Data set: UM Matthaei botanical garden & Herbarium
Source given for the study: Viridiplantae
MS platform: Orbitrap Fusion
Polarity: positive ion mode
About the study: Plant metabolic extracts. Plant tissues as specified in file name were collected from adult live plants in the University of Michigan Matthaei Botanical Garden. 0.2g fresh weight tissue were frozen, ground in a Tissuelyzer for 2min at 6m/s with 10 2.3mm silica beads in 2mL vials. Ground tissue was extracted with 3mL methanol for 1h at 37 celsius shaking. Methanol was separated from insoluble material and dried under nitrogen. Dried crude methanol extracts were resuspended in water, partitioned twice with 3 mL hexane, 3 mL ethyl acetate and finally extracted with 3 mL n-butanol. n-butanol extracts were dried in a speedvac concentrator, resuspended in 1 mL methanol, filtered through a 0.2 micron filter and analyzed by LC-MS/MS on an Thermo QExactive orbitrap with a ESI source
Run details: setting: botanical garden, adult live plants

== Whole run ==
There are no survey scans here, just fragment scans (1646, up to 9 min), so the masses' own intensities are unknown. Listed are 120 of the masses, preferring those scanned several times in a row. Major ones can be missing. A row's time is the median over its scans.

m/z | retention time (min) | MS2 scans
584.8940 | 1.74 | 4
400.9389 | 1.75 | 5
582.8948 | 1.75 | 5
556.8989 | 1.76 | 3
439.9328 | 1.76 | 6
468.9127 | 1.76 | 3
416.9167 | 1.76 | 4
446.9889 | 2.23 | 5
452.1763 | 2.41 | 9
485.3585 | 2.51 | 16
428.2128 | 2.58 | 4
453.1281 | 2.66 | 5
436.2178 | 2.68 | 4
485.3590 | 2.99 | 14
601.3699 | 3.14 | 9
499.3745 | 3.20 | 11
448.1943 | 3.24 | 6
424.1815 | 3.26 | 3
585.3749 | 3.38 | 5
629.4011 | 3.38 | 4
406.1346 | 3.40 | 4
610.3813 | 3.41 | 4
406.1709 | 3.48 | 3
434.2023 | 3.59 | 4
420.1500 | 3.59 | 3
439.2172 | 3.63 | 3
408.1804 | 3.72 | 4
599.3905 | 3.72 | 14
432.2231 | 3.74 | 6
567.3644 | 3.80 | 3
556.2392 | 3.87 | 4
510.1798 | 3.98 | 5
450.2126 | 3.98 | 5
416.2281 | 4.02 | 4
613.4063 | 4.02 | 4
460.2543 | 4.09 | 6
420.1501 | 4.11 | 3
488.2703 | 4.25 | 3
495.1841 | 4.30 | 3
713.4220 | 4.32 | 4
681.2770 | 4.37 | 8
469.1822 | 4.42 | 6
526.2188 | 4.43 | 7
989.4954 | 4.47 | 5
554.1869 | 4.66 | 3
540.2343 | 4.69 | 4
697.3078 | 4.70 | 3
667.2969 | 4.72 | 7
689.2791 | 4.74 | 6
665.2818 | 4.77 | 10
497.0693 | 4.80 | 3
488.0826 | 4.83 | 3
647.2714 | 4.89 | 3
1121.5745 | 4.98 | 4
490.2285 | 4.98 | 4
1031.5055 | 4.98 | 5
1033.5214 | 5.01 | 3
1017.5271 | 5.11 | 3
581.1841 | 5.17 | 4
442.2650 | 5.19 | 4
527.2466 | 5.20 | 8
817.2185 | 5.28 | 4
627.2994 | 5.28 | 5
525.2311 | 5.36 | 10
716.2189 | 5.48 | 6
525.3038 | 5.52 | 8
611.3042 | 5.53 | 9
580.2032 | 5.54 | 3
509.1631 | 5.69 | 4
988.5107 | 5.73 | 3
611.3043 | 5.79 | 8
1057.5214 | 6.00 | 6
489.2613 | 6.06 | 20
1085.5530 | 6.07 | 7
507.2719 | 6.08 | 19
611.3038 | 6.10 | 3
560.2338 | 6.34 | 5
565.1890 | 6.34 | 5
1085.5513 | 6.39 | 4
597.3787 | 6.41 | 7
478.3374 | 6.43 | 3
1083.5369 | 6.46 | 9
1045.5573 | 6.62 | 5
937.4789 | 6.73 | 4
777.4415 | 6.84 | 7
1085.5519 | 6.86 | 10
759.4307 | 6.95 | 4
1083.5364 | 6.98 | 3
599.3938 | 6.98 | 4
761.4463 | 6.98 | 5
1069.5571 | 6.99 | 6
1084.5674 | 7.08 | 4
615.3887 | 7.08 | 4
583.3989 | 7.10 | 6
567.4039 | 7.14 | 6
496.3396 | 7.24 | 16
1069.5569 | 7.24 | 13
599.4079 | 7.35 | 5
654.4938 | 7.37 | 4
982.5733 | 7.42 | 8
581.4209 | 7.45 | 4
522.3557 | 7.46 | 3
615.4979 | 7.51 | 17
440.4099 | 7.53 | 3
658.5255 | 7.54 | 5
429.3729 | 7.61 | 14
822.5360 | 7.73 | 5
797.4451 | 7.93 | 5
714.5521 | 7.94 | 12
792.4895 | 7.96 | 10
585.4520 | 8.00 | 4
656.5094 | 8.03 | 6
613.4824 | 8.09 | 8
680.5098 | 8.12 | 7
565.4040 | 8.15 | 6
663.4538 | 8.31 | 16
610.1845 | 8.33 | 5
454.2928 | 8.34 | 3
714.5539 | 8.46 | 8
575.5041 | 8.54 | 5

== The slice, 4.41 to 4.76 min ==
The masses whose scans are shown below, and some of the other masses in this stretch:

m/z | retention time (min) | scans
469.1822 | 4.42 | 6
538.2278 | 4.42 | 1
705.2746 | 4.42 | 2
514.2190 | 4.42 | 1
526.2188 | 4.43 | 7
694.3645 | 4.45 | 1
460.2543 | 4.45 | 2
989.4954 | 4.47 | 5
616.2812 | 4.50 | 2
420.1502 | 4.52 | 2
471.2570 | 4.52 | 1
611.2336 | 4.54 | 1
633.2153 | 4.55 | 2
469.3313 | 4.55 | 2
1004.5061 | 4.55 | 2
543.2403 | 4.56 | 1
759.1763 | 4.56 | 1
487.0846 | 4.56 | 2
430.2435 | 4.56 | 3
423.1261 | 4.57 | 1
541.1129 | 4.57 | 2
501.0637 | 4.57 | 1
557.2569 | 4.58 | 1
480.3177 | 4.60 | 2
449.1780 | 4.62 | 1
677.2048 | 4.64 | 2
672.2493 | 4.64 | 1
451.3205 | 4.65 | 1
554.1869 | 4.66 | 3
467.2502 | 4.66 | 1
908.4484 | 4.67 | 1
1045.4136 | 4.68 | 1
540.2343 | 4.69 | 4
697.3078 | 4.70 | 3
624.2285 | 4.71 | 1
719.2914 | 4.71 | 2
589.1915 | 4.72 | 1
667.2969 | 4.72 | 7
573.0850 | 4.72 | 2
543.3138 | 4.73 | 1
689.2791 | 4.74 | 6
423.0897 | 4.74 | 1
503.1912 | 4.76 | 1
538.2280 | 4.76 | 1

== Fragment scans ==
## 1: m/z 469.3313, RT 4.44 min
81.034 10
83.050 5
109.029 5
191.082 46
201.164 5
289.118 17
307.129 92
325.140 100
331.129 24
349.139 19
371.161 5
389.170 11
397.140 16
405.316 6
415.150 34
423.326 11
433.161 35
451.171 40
Best ion formula, uncertain: C30H45O4+. Some main peaks are unassigned, so the spectrum may be mixed.

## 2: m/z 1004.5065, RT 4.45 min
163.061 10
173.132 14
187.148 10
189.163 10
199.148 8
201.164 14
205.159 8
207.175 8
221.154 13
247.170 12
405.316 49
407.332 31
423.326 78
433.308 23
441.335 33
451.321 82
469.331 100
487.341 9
C48H78NO21+; most likely C48H74O21 as [M+NH4]+. No structure assigned.
Peak formulas, by exact mass: 163.061 C6H11O5+; 173.132 C13H17+; 187.148 C14H19+; 199.148 C15H19+; 201.164 C15H21+; 205.159 C14H21O+; 207.175 C14H23O+; 221.154 C14H21O2+; 247.170 C16H23O2+; 405.316 C29H41O+; 407.332 C29H43O+; 423.326 C29H43O2+; 451.321 C30H43O3+; 469.331 C30H45O4+; 487.341 C30H47O5+

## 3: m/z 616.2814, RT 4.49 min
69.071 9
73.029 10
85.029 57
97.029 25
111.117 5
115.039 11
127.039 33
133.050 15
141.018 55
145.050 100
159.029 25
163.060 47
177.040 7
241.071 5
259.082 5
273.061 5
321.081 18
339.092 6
C25H46NO16+; most likely C25H42O16 as [M+NH4]+. No structure assigned.
Peak formulas, by exact mass: 69.071 C5H9+; 73.029 C3H5O2+; 85.029 C4H5O2+; 97.029 C5H5O2+; 111.117 C8H15+; 115.039 C5H7O3+; 127.039 C6H7O3+; 133.050 C5H9O4+; 141.018 C6H5O4+; 145.050 C6H9O4+; 159.029 C6H7O5+; 163.060 C6H11O5+; 177.040 C6H9O6+; 241.071 C11H13O6+; 259.082 C11H15O7+; 273.061 C11H13O8+; 321.081 C12H17O10+; 339.092 C12H19O11+

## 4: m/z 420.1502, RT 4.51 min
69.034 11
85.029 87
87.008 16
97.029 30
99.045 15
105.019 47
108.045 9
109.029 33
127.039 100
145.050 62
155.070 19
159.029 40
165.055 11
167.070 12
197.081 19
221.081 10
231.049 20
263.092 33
Ion formula C17H26NO11+; adduct and structure open.
Peak formulas, by exact mass: 69.034 C4H5O+; 85.029 C4H5O2+; 87.008 C3H3O3+; 97.029 C5H5O2+; 99.045 C5H7O2+; 105.019 C3H5O4+; 109.029 C6H5O2+; 127.039 C6H7O3+; 145.050 C6H9O4+; 155.070 C8H11O3+; 159.029 C6H7O5+; 165.055 C9H9O3+; 167.070 C9H11O3+; 197.081 C10H13O4+; 221.081 C12H13O4+; 263.092 C14H15O5+

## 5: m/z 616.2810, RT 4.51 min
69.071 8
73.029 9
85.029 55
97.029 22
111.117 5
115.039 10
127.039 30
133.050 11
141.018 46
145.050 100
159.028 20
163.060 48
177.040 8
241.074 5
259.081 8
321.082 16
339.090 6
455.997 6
C25H46NO16+; most likely C25H42O16 as [M+NH4]+. No structure assigned.
Peak formulas, by exact mass: 69.071 C5H9+; 73.029 C3H5O2+; 85.029 C4H5O2+; 97.029 C5H5O2+; 111.117 C8H15+; 115.039 C5H7O3+; 127.039 C6H7O3+; 133.050 C5H9O4+; 141.018 C6H5O4+; 145.050 C6H9O4+; 159.028 C6H7O5+; 163.060 C6H11O5+; 177.040 C6H9O6+; 259.081 C11H15O7+; 321.082 C12H17O10+

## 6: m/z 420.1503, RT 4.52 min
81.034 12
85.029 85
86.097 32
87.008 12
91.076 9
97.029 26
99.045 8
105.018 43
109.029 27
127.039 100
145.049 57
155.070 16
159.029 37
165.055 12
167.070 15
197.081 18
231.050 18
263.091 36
Ion formula C17H26NO11+; adduct and structure open.
Peak formulas, by exact mass: 81.034 C5H5O+; 85.029 C4H5O2+; 87.008 C3H3O3+; 91.076 C4H11O2+; 97.029 C5H5O2+; 99.045 C5H7O2+; 105.018 C3H5O4+; 109.029 C6H5O2+; 127.039 C6H7O3+; 145.049 C6H9O4+; 155.070 C8H11O3+; 159.029 C6H7O5+; 165.055 C9H9O3+; 167.070 C9H11O3+; 197.081 C10H13O4+; 231.050 C9H11O7+; 263.091 C14H15O5+

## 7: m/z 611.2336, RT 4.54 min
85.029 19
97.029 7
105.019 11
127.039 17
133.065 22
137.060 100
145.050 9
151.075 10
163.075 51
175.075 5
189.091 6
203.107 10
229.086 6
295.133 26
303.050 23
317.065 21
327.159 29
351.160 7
C29H39O14+; most likely C29H38O14 as [M+H]+. No structure assigned.
Peak formulas, by exact mass: 85.029 C4H5O2+; 97.029 C5H5O2+; 105.019 C3H5O4+; 127.039 C6H7O3+; 133.065 C9H9O+; 137.060 C8H9O2+; 145.050 C6H9O4+; 151.075 C9H11O2+; 163.075 C10H11O2+; 175.075 C11H11O2+; 189.091 C12H13O2+; 203.107 C13H15O2+; 229.086 C14H13O3+; 295.133 C19H19O3+; 303.050 C15H11O7+; 317.065 C16H13O7+; 327.159 C20H23O4+; 351.160 C22H23O4+

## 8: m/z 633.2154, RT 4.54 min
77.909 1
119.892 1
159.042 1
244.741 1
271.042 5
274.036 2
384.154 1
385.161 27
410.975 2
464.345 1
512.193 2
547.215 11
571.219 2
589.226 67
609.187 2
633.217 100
Elutes with scan 7, and together they fit one molecule, C29H38O14, as [M+H]+ there and [M+Na]+ here. That would make the ion C29H38NaO14+.
Peak formulas, by exact mass: 271.042 C9H12NaO8+; 385.161 C20H26NaO6+; 547.215 C26H36NaO11+ (C3H2O3 lost); 589.226 C28H38NaO12+ (CO2 lost); 633.217 C29H38NaO14+ precursor

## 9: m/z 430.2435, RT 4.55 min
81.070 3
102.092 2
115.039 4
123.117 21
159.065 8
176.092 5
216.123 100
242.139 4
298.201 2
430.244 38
Ion formula C21H36NO8+; adduct and structure open. Class: Carboxylic acids and derivatives.
Peak formulas, by exact mass: 115.039 C5H7O3+; 123.117 C9H15+; 159.065 C7H11O4+; 176.092 C7H14NO4+; 216.123 C10H18NO4+; 430.244 C21H36NO8+ precursor

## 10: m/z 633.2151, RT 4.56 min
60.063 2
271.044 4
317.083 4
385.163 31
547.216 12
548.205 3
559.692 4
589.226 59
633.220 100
Elutes with scan 7, and together they fit one molecule, C29H38O14, as [M+H]+ there and [M+Na]+ here. That would make the ion C29H38NaO14+.
Peak formulas, by exact mass: 271.044 C9H12NaO8+; 317.083 C11H18NaO9+; 385.163 C20H26NaO6+; 547.216 C26H36NaO11+ (C3H2O3 lost); 589.226 C28H38NaO12+ (CO2 lost); 633.220 C29H38NaO14+ precursor

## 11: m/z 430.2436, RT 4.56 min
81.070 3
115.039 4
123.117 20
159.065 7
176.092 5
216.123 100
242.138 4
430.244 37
Ion formula C21H36NO8+; adduct and structure open. Class: Carboxylic acids and derivatives.
Peak formulas, by exact mass: 115.039 C5H7O3+; 123.117 C9H15+; 159.065 C7H11O4+; 176.092 C7H14NO4+; 216.123 C10H18NO4+; 430.244 C21H36NO8+ precursor

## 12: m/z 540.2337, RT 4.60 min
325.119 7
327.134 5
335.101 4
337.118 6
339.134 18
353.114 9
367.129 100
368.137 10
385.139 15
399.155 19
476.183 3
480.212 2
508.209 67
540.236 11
Ion formula C28H34N3O8+; adduct and structure open.
Peak formulas, by exact mass: 325.119 C18H17N2O4+; 327.134 C18H19N2O4+; 337.118 C19H17N2O4+; 339.134 C19H19N2O4+; 353.114 C19H17N2O5+; 367.129 C20H19N2O5+; 368.137 C20H20N2O5+•; 385.139 C20H21N2O6+; 399.155 C21H23N2O6+; 508.209 C27H30N3O7+ (CH4O lost); 540.236 C28H34N3O8+ precursor

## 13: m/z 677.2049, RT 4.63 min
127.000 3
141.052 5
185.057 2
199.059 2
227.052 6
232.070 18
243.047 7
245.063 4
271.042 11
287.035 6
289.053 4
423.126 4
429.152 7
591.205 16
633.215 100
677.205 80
C30H38NaO16+; most likely C30H38O16 as [M+Na]+. No structure assigned.
Peak formulas, by exact mass: 141.052 C5H10NaO3+; 227.052 C8H12NaO6+; 232.070 C11H13NaO4+•; 243.047 C8H12NaO7+; 271.042 C9H12NaO8+; 289.053 C9H14NaO9+; 429.152 C21H26NaO8+; 591.205 C27H36NaO13+ (C3H2O3 lost); 633.215 C29H38NaO14+ (CO2 lost); 677.205 C30H38NaO16+ precursor

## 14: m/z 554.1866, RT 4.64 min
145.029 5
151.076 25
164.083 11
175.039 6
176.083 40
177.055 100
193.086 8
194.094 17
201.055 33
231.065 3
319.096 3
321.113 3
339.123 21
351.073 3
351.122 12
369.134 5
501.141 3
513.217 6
C25H32NO13+; most likely C25H28O13 as [M+NH4]+. No structure assigned.
Peak formulas, by exact mass: 145.029 C9H5O2+; 151.076 C9H11O2+; 164.083 C10H12O2+•; 175.039 C10H7O3+; 176.083 C11H12O2+•; 177.055 C10H9O3+; 193.086 C11H13O3+; 194.094 C11H14O3+•; 201.055 C12H9O3+; 339.123 C20H19O5+; 369.134 C21H21O6+

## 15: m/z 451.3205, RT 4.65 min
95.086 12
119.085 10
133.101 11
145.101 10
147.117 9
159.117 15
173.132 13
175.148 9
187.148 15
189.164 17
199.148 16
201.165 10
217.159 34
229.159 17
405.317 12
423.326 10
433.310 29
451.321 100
Ion formula C30H43O3+; adduct and structure open.
Peak formulas, by exact mass: 95.086 C7H11+; 119.085 C9H11+; 133.101 C10H13+; 145.101 C11H13+; 147.117 C11H15+; 159.117 C12H15+; 173.132 C13H17+; 175.148 C13H19+; 187.148 C14H19+; 189.164 C14H21+; 199.148 C15H19+; 201.165 C15H21+; 217.159 C15H21O+; 229.159 C16H21O+; 405.317 C29H41O+ (CH2O2 lost); 423.326 C29H43O2+ (CO lost); 433.310 C30H41O2+ (H2O lost); 451.321 C30H43O3+ precursor

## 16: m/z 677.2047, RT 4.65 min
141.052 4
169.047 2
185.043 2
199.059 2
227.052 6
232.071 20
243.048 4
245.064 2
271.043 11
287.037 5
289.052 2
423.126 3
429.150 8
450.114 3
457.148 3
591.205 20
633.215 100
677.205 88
C30H38NaO16+; most likely C30H38O16 as [M+Na]+. No structure assigned.
Peak formulas, by exact mass: 141.052 C5H10NaO3+; 227.052 C8H12NaO6+; 232.071 C11H13NaO4+•; 243.048 C8H12NaO7+; 271.043 C9H12NaO8+; 287.037 C9H12NaO9+; 591.205 C27H36NaO13+ (C3H2O3 lost); 633.215 C29H38NaO14+ (CO2 lost); 677.205 C30H38NaO16+ precursor

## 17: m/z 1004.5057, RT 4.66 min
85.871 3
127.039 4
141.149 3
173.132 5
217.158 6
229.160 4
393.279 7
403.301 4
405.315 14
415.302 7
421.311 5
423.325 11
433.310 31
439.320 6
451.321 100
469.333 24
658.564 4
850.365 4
C48H78NO21+; most likely C48H74O21 as [M+NH4]+. No structure assigned. Class: Prenol lipids.
Peak formulas, by exact mass: 173.132 C13H17+; 217.158 C15H21O+; 393.279 C27H37O2+; 405.315 C29H41O+; 421.311 C29H41O2+; 423.325 C29H43O2+; 433.310 C30H41O2+; 439.320 C29H43O3+; 451.321 C30H43O3+; 469.333 C30H45O4+

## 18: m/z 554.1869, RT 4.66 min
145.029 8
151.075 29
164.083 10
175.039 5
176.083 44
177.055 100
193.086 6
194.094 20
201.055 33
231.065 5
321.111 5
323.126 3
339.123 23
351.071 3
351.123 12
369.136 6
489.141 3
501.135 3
C25H32NO13+; most likely C25H28O13 as [M+NH4]+. No structure assigned.
Peak formulas, by exact mass: 145.029 C9H5O2+; 151.075 C9H11O2+; 164.083 C10H12O2+•; 175.039 C10H7O3+; 176.083 C11H12O2+•; 177.055 C10H9O3+; 193.086 C11H13O3+; 194.094 C11H14O3+•; 201.055 C12H9O3+; 231.065 C13H11O4+; 339.123 C20H19O5+

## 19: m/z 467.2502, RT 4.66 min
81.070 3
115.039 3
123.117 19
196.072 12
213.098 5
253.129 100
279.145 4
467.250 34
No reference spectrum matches. Formula candidates: C22H35N4O7+, score 0.39; C21H39O11+, score 0.21. Low-mass fragments fit 123.117 C9H15+.

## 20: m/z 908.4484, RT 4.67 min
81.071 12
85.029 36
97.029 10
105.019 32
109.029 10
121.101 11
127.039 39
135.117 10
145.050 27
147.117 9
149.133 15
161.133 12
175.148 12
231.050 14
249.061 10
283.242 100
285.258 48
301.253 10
C42H70NO20+; most likely C42H66O20 as [M+NH4]+. No structure assigned.
Peak formulas, by exact mass: 81.071 C6H9+; 85.029 C4H5O2+; 97.029 C5H5O2+; 105.019 C3H5O4+; 109.029 C6H5O2+; 121.101 C9H13+; 127.039 C6H7O3+; 135.117 C10H15+; 145.050 C6H9O4+; 147.117 C11H15+; 149.133 C11H17+; 161.133 C12H17+; 175.148 C13H19+; 231.050 C9H11O7+; 249.061 C9H13O8+; 283.242 C21H31+; 285.258 C21H33+; 301.253 C21H33O+

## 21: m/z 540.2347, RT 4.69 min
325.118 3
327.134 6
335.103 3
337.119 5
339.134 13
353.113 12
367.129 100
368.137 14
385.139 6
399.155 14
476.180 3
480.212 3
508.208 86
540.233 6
Ion formula C28H34N3O8+; adduct and structure open.
Peak formulas, by exact mass: 327.134 C18H19N2O4+; 337.119 C19H17N2O4+; 339.134 C19H19N2O4+; 353.113 C19H17N2O5+; 367.129 C20H19N2O5+; 368.137 C20H20N2O5+•; 385.139 C20H21N2O6+; 399.155 C21H23N2O6+; 508.208 C27H30N3O7+ (CH4O lost); 540.233 C28H34N3O8+ precursor

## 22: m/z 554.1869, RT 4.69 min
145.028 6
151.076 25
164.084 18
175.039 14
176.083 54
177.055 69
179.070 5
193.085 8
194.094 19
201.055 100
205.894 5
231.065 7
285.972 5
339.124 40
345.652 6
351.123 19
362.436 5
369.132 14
C25H32NO13+; most likely C25H28O13 as [M+NH4]+. No structure assigned.
Peak formulas, by exact mass: 145.028 C9H5O2+; 151.076 C9H11O2+; 164.084 C10H12O2+•; 175.039 C10H7O3+; 176.083 C11H12O2+•; 177.055 C10H9O3+; 179.070 C10H11O3+; 194.094 C11H14O3+•; 201.055 C12H9O3+; 231.065 C13H11O4+; 339.124 C20H19O5+

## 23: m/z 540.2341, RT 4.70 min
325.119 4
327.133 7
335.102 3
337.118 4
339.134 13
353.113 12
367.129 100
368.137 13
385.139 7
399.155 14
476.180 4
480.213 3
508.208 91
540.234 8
Ion formula C28H34N3O8+; adduct and structure open.
Peak formulas, by exact mass: 327.133 C18H19N2O4+; 337.118 C19H17N2O4+; 339.134 C19H19N2O4+; 353.113 C19H17N2O5+; 367.129 C20H19N2O5+; 368.137 C20H20N2O5+•; 385.139 C20H21N2O6+; 399.155 C21H23N2O6+; 508.208 C27H30N3O7+ (CH4O lost); 540.234 C28H34N3O8+ precursor

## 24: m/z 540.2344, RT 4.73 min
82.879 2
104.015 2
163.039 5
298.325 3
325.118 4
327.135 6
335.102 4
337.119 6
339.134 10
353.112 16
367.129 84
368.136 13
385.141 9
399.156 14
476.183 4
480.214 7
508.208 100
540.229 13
Ion formula C28H34N3O8+; adduct and structure open.
Peak formulas, by exact mass: 163.039 C9H7O3+; 325.118 C18H17N2O4+; 327.135 C18H19N2O4+; 337.119 C19H17N2O4+; 339.134 C19H19N2O4+; 353.112 C19H17N2O5+; 367.129 C20H19N2O5+; 368.136 C20H20N2O5+•; 385.141 C20H21N2O6+; 399.156 C21H23N2O6+; 480.214 C26H30N3O6+ (C2H4O2 lost); 508.208 C27H30N3O7+ (CH4O lost); 540.229 C28H34N3O8+ precursor

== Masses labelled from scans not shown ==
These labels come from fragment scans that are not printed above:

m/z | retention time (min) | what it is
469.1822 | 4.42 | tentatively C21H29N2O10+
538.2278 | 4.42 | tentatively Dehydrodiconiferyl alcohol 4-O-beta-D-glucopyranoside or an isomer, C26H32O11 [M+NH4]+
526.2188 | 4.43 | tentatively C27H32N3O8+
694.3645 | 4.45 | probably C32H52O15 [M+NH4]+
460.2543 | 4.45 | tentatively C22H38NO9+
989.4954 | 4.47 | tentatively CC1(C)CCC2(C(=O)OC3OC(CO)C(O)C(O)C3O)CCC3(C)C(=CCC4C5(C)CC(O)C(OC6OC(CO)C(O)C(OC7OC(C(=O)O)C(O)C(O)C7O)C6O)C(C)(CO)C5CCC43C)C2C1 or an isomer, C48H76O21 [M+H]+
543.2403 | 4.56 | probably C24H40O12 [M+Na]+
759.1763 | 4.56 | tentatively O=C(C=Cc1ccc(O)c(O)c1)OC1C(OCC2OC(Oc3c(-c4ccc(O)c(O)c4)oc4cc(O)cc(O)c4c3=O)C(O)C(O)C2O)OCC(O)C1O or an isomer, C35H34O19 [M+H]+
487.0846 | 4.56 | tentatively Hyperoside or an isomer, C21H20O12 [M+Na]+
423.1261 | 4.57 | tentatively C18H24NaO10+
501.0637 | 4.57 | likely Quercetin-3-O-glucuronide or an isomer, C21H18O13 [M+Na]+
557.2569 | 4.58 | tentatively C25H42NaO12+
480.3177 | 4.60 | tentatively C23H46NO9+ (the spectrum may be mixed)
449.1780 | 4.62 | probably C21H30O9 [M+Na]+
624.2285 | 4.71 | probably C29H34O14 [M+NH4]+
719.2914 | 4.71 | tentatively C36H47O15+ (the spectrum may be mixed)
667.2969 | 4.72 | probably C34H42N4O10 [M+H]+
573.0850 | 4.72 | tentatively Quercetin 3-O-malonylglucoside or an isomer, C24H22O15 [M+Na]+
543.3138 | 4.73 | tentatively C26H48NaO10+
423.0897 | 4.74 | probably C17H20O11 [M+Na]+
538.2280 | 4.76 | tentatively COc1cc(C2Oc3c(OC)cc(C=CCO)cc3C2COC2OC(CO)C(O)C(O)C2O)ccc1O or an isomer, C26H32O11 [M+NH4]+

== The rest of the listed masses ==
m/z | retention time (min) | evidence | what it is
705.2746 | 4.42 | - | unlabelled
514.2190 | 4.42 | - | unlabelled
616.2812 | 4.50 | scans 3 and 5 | probably C25H42O16 [M+NH4]+
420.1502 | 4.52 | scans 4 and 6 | C17H26NO11+
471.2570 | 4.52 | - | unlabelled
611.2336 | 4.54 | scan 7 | probably C29H38O14 [M+H]+
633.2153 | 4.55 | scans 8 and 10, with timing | probably [M+Na]+ of the molecule that gives 611.2336 (C29H38O14)
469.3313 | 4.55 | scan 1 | tentatively C30H45O4+ (the spectrum may be mixed)
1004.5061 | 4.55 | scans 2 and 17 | probably C48H74O21 [M+NH4]+
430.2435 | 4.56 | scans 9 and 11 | C21H36NO8+
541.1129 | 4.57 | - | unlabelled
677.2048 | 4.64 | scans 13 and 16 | probably C30H38O16 [M+Na]+
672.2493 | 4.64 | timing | probably [M+NH4]+ of the molecule that gives 677.2048 (C30H38O16)
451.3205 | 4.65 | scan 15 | C30H43O3+
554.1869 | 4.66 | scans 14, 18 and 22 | probably C25H28O13 [M+NH4]+
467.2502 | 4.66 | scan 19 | unlabelled
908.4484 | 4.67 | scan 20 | probably C42H66O20 [M+NH4]+
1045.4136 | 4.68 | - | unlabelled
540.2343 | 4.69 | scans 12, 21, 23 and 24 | C28H34N3O8+
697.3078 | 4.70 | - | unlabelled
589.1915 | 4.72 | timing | probably [M+H-H2O]+ of the molecule that gives 624.2285 (C29H34O14)
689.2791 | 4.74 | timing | probably [M+Na]+ of the molecule that gives 667.2969 (C34H42N4O10)
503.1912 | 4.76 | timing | probably [M+H-H2O]+ of the molecule that gives 538.2280 (C26H32O11)

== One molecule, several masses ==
- At 4.54 min, 2 masses probably come from one molecule, C29H38O14: 611.2336 [M+H]+ and 633.2153 [M+Na]+.
- At 4.64 min, 2 masses probably come from one molecule, C30H38O16: 677.2048 [M+Na]+ and 672.2493 [M+NH4]+.
- At 4.71 min, 2 masses probably come from one molecule, C29H34O14: 624.2285 [M+NH4]+ and 589.1915 [M+H-H2O]+.
- At 4.72 min, 2 masses probably come from one molecule, C34H42N4O10: 667.2969 [M+H]+ and 689.2791 [M+Na]+.
- At 4.76 min, 2 masses probably come from one molecule, tentatively COc1cc(C2Oc3c(OC)cc(C=CCO)cc3C2COC2OC(CO)C(O)C(O)C2O)ccc1O or an isomer (C26H32O11): 538.2280 [M+NH4]+ and 503.1912 [M+H-H2O]+.